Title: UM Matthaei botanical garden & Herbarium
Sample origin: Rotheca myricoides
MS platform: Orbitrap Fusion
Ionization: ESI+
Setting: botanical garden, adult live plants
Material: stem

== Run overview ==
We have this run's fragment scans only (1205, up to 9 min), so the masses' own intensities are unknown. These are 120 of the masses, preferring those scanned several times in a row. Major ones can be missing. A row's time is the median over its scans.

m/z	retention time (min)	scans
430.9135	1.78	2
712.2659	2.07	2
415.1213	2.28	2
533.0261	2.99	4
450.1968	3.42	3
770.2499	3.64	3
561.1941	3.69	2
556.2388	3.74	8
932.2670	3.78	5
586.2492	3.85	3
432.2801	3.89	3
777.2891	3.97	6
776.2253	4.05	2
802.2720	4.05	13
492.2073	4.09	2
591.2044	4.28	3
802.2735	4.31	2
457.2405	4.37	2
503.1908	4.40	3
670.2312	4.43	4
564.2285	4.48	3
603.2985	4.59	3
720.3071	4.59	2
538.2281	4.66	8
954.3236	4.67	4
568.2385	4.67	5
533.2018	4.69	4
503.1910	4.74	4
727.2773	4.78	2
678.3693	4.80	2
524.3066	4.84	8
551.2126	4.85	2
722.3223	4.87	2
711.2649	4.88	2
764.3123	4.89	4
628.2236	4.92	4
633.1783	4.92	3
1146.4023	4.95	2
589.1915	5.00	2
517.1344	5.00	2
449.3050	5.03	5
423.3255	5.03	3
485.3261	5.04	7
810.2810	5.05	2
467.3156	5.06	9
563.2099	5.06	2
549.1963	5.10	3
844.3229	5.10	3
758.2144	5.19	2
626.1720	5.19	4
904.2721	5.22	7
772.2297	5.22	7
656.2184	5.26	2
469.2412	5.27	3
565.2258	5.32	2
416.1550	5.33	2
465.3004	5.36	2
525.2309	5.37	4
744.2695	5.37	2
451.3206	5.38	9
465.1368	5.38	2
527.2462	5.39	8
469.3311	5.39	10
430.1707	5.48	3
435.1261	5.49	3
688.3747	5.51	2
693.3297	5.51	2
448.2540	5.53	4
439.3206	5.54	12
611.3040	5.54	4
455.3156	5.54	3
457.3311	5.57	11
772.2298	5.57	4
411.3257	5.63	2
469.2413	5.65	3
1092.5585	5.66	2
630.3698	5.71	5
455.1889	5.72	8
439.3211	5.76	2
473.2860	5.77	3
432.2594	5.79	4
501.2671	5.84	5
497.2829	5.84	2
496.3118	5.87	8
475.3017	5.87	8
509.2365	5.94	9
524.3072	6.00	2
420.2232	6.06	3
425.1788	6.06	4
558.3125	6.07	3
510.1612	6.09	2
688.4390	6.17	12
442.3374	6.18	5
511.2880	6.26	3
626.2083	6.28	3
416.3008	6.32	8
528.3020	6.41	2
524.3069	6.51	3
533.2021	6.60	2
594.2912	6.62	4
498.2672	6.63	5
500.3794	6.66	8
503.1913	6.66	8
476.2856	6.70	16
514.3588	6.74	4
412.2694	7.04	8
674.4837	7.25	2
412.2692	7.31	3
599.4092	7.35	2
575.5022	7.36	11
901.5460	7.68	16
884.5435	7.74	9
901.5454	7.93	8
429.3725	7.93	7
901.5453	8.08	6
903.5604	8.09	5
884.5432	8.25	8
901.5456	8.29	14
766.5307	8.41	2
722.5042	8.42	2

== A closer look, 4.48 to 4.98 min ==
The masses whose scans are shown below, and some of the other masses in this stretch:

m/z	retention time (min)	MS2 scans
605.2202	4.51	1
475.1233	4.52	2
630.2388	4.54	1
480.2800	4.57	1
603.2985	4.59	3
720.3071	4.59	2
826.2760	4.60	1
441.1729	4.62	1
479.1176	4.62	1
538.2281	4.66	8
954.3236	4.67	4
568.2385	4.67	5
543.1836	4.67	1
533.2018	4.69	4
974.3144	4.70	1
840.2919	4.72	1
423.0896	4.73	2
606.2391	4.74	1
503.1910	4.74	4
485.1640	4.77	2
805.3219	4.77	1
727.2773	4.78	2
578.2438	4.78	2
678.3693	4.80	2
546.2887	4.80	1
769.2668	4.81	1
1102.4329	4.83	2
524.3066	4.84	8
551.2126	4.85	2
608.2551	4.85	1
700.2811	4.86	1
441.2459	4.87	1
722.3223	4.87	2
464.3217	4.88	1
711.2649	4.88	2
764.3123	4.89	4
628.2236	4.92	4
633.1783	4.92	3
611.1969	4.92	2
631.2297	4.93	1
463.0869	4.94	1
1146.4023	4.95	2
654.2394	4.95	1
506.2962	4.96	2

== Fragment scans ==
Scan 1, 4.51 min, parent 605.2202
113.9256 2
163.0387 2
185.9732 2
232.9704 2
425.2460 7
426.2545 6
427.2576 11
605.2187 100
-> Composition C28H38NaO13+; not identified further. This scan alone may not settle the call.

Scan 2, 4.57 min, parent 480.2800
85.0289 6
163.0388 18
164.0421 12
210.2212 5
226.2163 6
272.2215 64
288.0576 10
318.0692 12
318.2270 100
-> Best ion formula, uncertain: C22H42NO10+. (p = 0.61).
Fragment ions:
- m/z 85.0289 C4H5O2+
- m/z 163.0388 C9H7O3+
- m/z 210.2212 C14H28N+
- m/z 226.2163 C14H28NO+
- m/z 272.2215 C15H30NO3+
- m/z 318.2270 C16H32NO5+

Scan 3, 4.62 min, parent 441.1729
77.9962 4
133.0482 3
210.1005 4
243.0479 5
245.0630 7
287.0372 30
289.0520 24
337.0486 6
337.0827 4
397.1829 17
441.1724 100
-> Ion C19H30NaO10+, likely [M+Na]+ of C19H30O10; structure open. (p = 0.96).
Fragment ions:
- m/z 243.0479 C8H12NaO7+
- m/z 245.0630 C8H14NaO7+
- m/z 287.0372 C9H12NaO9+
- m/z 397.1829 C18H30NaO8+
- m/z 441.1724 C19H30NaO10+ precursor

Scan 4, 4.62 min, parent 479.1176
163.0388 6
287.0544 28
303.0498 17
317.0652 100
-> Composition C22H23O12+; not identified further. (p = 1.00).
Fragment ions:
- m/z 163.0388 C9H7O3+
- m/z 287.0544 C15H11O6+
- m/z 303.0498 C15H11O7+
- m/z 317.0652 C16H13O7+

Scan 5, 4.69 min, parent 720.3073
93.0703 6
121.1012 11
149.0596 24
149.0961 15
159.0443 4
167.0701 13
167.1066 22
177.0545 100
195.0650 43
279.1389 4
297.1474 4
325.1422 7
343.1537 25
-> Ion C32H50NO17+, likely [M+NH4]+ of C32H46O17; structure open. (p = 0.99).
Fragment ions:
- m/z 93.0703 C7H9+
- m/z 121.1012 C9H13+
- m/z 149.0596 C9H9O2+
- m/z 149.0961 C10H13O+
- m/z 159.0443 C10H7O2+
- m/z 167.0701 C9H11O3+
- m/z 167.1066 C10H15O2+
- m/z 177.0545 C10H9O3+
- m/z 195.0650 C10H11O4+
- m/z 279.1389 C19H19O2+
- m/z 343.1537 C20H23O5+

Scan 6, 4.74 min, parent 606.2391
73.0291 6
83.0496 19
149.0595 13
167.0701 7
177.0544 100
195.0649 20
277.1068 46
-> Ion C26H40NO15+, likely [M+NH4]+ of C26H36O15; structure open. (p = 0.99).
Fragment ions:
- m/z 73.0291 C3H5O2+
- m/z 83.0496 C5H7O+
- m/z 149.0595 C9H9O2+
- m/z 167.0701 C9H11O3+
- m/z 177.0544 C10H9O3+
- m/z 195.0649 C10H11O4+
- m/z 277.1068 C15H17O5+

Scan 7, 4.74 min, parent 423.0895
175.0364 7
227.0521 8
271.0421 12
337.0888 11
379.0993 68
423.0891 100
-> Ion C17H20NaO11+, likely [M+Na]+ of C17H20O11; structure open. (p = 0.99).
Fragment ions:
- m/z 175.0364 C8H8NaO3+
- m/z 227.0521 C8H12NaO6+
- m/z 271.0421 C9H12NaO8+
- m/z 337.0888 C14H18NaO8+
- m/z 379.0993 C16H20NaO9+
- m/z 423.0891 C17H20NaO11+ precursor
Chance of each structure for C17H20O11 [M+Na]+:
- COC(=O)c1ccccc1OC1OC(COC(=O)CC(=O)O)C(O)C(O)C1O (in silico), p=21%
- none of these, p=79%

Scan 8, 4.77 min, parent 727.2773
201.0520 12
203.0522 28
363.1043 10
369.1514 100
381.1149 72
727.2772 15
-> Ion C32H48NaO17+, likely [M+Na]+ of C32H48O17; structure open. (p = 0.98).
Fragment ions:
- m/z 201.0520 C10H10NaO3+
- m/z 203.0522 C6H12NaO6+
- m/z 363.1043 C16H20NaO8+
- m/z 369.1514 C16H26NaO8+
- m/z 381.1149 C16H22NaO9+
- m/z 727.2772 C32H48NaO17+ precursor

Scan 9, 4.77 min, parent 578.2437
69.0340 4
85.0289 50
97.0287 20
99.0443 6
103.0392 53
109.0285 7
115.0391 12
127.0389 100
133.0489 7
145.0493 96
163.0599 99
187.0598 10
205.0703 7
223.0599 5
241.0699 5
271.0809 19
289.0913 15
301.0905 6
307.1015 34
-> Ion C25H40NO14+, likely [M+NH4]+ of C25H36O14; structure open. (p = 1.00).
Fragment ions:
- m/z 69.0340 C4H5O+
- m/z 85.0289 C4H5O2+
- m/z 97.0287 C5H5O2+
- m/z 99.0443 C5H7O2+
- m/z 103.0392 C4H7O3+
- m/z 109.0285 C6H5O2+
- m/z 115.0391 C5H7O3+
- m/z 127.0389 C6H7O3+
- m/z 133.0489 C5H9O4+
- m/z 145.0493 C6H9O4+
- m/z 163.0599 C6H11O5+
- m/z 187.0598 C8H11O5+
- m/z 205.0703 C8H13O6+
- m/z 223.0599 C11H11O5+
- m/z 241.0699 C11H13O6+
- m/z 271.0809 C12H15O7+
- m/z 289.0913 C12H17O8+
- m/z 307.1015 C12H19O9+

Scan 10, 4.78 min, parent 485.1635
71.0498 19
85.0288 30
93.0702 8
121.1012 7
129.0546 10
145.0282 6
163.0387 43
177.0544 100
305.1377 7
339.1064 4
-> Composition C22H29O12+; not identified further. (p = 0.99).
Fragment ions:
- m/z 71.0498 C4H7O+
- m/z 85.0288 C4H5O2+
- m/z 93.0702 C7H9+
- m/z 121.1012 C9H13+
- m/z 129.0546 C6H9O3+
- m/z 145.0282 C9H5O2+
- m/z 163.0387 C9H7O3+
- m/z 177.0544 C10H9O3+
- m/z 305.1377 C17H21O5+

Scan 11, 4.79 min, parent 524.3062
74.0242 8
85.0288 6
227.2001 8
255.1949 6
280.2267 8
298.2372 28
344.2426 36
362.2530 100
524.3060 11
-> Ion C24H46NO11+, likely [M+H]+ of C24H45NO11; structure open. (p = 0.97).
Fragment ions:
- m/z 74.0242 C2H4NO2+
- m/z 85.0288 C4H5O2+
- m/z 227.2001 C14H27O2+
- m/z 255.1949 C15H27O3+
- m/z 280.2267 C17H30NO2+
- m/z 298.2372 C17H32NO3+
- m/z 344.2426 C18H34NO5+
- m/z 362.2530 C18H36NO6+
- m/z 524.3060 C24H46NO11+ precursor

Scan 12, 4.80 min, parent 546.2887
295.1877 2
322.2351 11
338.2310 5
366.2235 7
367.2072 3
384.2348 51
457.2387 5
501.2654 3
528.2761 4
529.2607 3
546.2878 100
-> Elutes with scan 11, and the two masses fit one molecule, C24H45NO11, as [M+H]+ there and [M+Na]+ here. That would make the ion C24H45NNaO11+.
Fragment ions:
- m/z 295.1877 C15H28NaO4+
- m/z 322.2351 C17H33NNaO3+
- m/z 338.2310 C17H33NNaO4+
- m/z 384.2348 C18H35NNaO6+
- m/z 529.2607 C24H42NaO11+
- m/z 546.2878 C24H45NNaO11+ precursor

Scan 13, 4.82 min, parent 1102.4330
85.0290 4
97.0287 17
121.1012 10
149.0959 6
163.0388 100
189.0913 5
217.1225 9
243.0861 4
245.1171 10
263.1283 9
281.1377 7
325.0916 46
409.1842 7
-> Low-mass fragments fit 149.0959 C10H13O+, 121.1012 C9H13+, 97.0287 C5H5O2+.

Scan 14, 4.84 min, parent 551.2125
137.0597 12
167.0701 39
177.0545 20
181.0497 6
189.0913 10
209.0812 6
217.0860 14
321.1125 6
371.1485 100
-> Composition C27H35O12+; not identified further. (p = 0.99).
Fragment ions:
- m/z 137.0597 C8H9O2+
- m/z 167.0701 C9H11O3+
- m/z 177.0545 C10H9O3+
- m/z 181.0497 C9H9O4+
- m/z 189.0913 C12H13O2+
- m/z 209.0812 C11H13O4+
- m/z 217.0860 C13H13O3+
- m/z 371.1485 C21H23O6+

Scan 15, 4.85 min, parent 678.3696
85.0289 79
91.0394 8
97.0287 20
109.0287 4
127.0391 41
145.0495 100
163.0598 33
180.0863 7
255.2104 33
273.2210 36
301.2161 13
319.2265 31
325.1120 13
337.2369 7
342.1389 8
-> Ion C32H56NO14+, likely [M+NH4]+ of C32H52O14; structure open. (p = 0.99).
Fragment ions:
- m/z 85.0289 C4H5O2+
- m/z 91.0394 C3H7O3+
- m/z 97.0287 C5H5O2+
- m/z 109.0287 C6H5O2+
- m/z 127.0391 C6H7O3+
- m/z 145.0495 C6H9O4+
- m/z 163.0598 C6H11O5+
- m/z 180.0863 C6H14NO5+
- m/z 255.2104 C19H27+
- m/z 273.2210 C19H29O+
- m/z 301.2161 C20H29O2+
- m/z 319.2265 C20H31O3+
- m/z 337.2369 C20H33O4+
- m/z 342.1389 C12H24NO10+
Chance of each structure for C32H52O14 [M+NH4]+:
- CC1(C(=O)OC2OC(COC3OC(CO)C(O)C(O)C3O)C(O)C(O)C2O)CCCC2(C)C3CCC4CC3(CCC12)CC4(O)CO, p=23%
- CC1(C(=O)OC2OC(CO)C(O)C(O)C2OC2OC(CO)C(O)C(O)C2O)CCCC2(C)C3CCC4CC3(CCC12)CC4(O)CO (in silico), p=7%
- CC1(C(=O)OC2OC(CO)C(O)C(O)C2O)CCCC2(C)C3CCC4CC3(CCC12)CC4(CO)OC1OC(CO)C(O)C(O)C1O, p=4%
- none of these, p=66%

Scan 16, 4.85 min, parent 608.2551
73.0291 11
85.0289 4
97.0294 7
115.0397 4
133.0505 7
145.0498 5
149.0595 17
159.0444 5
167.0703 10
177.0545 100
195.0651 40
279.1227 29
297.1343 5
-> Best ion formula, uncertain: C26H42NO15+. (p = 0.79).
Fragment ions:
- m/z 73.0291 C3H5O2+
- m/z 85.0289 C4H5O2+
- m/z 97.0294 C5H5O2+
- m/z 115.0397 C5H7O3+
- m/z 133.0505 C5H9O4+
- m/z 145.0498 C6H9O4+
- m/z 149.0595 C9H9O2+
- m/z 159.0444 C10H7O2+
- m/z 167.0703 C9H11O3+
- m/z 177.0545 C10H9O3+
- m/z 195.0651 C10H11O4+
- m/z 279.1227 C15H19O5+
- m/z 297.1343 C15H21O6+

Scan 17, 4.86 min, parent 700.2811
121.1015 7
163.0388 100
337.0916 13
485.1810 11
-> Best ion formula, uncertain: C32H46NO16+. (p = 0.70).
Fragment ions:
- m/z 121.1015 C9H13+
- m/z 163.0388 C9H7O3+
- m/z 337.0916 C16H17O8+

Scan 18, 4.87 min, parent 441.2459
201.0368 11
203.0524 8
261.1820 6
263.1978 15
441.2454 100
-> Ion C21H38NaO8+, likely [M+Na]+ of C21H38O8; structure open. (p = 0.99).
Fragment ions:
- m/z 201.0368 C6H10NaO6+
- m/z 203.0524 C6H12NaO6+
- m/z 261.1820 C15H26NaO2+
- m/z 263.1978 C15H28NaO2+
- m/z 441.2454 C21H38NaO8+ precursor

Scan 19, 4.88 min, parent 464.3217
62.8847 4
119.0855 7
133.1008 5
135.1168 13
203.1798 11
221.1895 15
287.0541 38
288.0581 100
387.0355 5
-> Composition C23H46NO8+; not identified further. This scan alone may not settle the call. Much of the strong signal is not assigned to this ion.

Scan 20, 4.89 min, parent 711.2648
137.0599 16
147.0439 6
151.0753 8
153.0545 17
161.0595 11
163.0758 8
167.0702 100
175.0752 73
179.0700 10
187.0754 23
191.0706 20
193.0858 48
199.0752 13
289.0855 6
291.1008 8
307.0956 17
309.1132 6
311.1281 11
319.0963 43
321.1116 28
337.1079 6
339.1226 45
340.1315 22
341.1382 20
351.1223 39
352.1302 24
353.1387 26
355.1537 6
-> Best ion formula, uncertain: C37H43O14+. (p = 0.88).
Fragment ions:
- m/z 137.0599 C8H9O2+
- m/z 147.0439 C9H7O2+
- m/z 151.0753 C9H11O2+
- m/z 153.0545 C8H9O3+
- m/z 161.0595 C10H9O2+
- m/z 163.0758 C10H11O2+
- m/z 167.0702 C9H11O3+
- m/z 175.0752 C11H11O2+
- m/z 179.0700 C10H11O3+
- m/z 187.0754 C12H11O2+
- m/z 191.0706 C11H11O3+
- m/z 193.0858 C11H13O3+
- m/z 199.0752 C13H11O2+
- m/z 289.0855 C19H13O3+
- m/z 291.1008 C19H15O3+
- m/z 307.0956 C19H15O4+
- m/z 309.1132 C19H17O4+
- m/z 311.1281 C19H19O4+
- m/z 319.0963 C20H15O4+
- m/z 321.1116 C20H17O4+
- m/z 337.1079 C20H17O5+
- m/z 339.1226 C20H19O5+
- m/z 340.1315 C20H20O5+•
- m/z 341.1382 C20H21O5+
- m/z 351.1223 C21H19O5+
- m/z 352.1302 C21H20O5+•
- m/z 353.1387 C21H21O5+
- m/z 355.1537 C21H23O5+

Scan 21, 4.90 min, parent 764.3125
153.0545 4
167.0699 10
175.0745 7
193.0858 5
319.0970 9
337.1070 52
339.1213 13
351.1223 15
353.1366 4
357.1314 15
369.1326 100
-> Ion C37H50NO16+, likely [M+NH4]+ of C37H46O16; structure open. (p = 0.91).
Fragment ions:
- m/z 153.0545 C8H9O3+
- m/z 167.0699 C9H11O3+
- m/z 175.0745 C11H11O2+
- m/z 193.0858 C11H13O3+
- m/z 319.0970 C20H15O4+
- m/z 337.1070 C20H17O5+
- m/z 351.1223 C21H19O5+
- m/z 369.1326 C21H21O6+

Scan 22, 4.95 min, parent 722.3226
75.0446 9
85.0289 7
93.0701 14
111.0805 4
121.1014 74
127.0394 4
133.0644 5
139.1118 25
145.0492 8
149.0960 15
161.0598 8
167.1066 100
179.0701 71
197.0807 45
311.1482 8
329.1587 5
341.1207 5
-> Ion C32H52NO17+, likely [M+NH4]+ of C32H48O17; structure open. (p = 1.00).
Fragment ions:
- m/z 75.0446 C3H7O2+
- m/z 85.0289 C4H5O2+
- m/z 93.0701 C7H9+
- m/z 111.0805 C7H11O+
- m/z 121.1014 C9H13+
- m/z 127.0394 C6H7O3+
- m/z 133.0644 C9H9O+
- m/z 139.1118 C9H15O+
- m/z 145.0492 C6H9O4+
- m/z 149.0960 C10H13O+
- m/z 161.0598 C10H9O2+
- m/z 167.1066 C10H15O2+
- m/z 179.0701 C10H11O3+
- m/z 197.0807 C10H13O4+
- m/z 311.1482 C16H23O6+
- m/z 329.1587 C16H25O7+

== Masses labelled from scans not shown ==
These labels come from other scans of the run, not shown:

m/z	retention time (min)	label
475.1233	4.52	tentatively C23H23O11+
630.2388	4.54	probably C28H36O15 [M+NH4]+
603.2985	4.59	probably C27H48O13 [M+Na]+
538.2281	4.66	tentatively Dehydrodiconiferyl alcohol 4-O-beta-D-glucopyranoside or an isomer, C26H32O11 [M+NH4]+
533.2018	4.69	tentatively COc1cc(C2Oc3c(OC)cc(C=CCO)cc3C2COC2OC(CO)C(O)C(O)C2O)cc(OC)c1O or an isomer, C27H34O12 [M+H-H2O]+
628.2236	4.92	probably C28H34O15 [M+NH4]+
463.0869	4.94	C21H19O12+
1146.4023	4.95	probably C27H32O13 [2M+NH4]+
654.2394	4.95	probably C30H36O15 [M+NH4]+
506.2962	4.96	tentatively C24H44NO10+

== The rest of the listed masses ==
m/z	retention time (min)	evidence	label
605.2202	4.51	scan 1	probably C28H38NaO13+
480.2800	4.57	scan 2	tentatively C22H42NO10+
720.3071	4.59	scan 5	probably C32H46O17 [M+NH4]+
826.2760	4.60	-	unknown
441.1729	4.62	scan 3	probably C19H30O10 [M+Na]+
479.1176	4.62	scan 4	C22H23O12+
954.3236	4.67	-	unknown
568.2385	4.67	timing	probably [M+NH4]+ of the molecule that gives 533.2018 (C27H34O12)
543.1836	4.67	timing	probably [M+Na]+ of the molecule that gives 538.2281 (C26H32O11)
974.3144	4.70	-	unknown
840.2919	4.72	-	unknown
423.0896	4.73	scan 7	probably C17H20O11 [M+Na]+
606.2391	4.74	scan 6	probably C26H36O15 [M+NH4]+
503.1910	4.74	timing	probably [M+H-H2O]+ of the molecule that gives 538.2281 (C26H32O11)
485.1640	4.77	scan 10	C22H29O12+
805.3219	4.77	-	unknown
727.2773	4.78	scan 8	probably C32H48O17 [M+Na]+
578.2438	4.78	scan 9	probably C25H36O14 [M+NH4]+
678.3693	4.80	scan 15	probably C32H52O14 [M+NH4]+
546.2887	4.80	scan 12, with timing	probably [M+Na]+ of the molecule that gives 524.3066 (C24H45NO11)
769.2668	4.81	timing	probably [M+Na]+ of the molecule that gives 764.3123 (C37H46O16)
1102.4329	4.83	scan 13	unknown
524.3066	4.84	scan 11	probably C24H45NO11 [M+H]+
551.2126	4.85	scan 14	C27H35O12+
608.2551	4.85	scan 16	tentatively C26H42NO15+
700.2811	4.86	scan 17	tentatively C32H46NO16+
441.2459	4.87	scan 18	probably C21H38O8 [M+Na]+
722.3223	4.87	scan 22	probably C32H48O17 [M+NH4]+
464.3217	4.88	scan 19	probably C23H46NO8+ (the spectrum may be mixed)
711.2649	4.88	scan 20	tentatively C37H43O14+
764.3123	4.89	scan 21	probably C37H46O16 [M+NH4]+
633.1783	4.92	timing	probably [M+Na]+ of the molecule that gives 628.2236 (C28H34O15)
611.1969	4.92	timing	probably [M+H]+ of the molecule that gives 628.2236 (C28H34O15)
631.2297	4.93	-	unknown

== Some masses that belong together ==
- At 4.66 min, 3 masses probably come from one molecule, tentatively Dehydrodiconiferyl alcohol 4-O-beta-D-glucopyranoside or an isomer (C26H32O11): 538.2281 [M+NH4]+, 543.1836 [M+Na]+ and 503.1910 [M+H-H2O]+.
- At 4.69 min, 2 masses probably come from one molecule, tentatively COc1cc(C2Oc3c(OC)cc(C=CCO)cc3C2COC2OC(CO)C(O)C(O)C2O)cc(OC)c1O or an isomer (C27H34O12): 533.2018 [M+H-H2O]+ and 568.2385 [M+NH4]+.
- At 4.84 min, 2 masses probably come from one molecule, C24H45NO11: 524.3066 [M+H]+ and 546.2887 [M+Na]+.
- At 4.89 min, 2 masses probably come from one molecule, C37H46O16: 764.3123 [M+NH4]+ and 769.2668 [M+Na]+.
- At 4.92 min, 3 masses probably come from one molecule, C28H34O15: 628.2236 [M+NH4]+, 611.1969 [M+H]+ and 633.1783 [M+Na]+.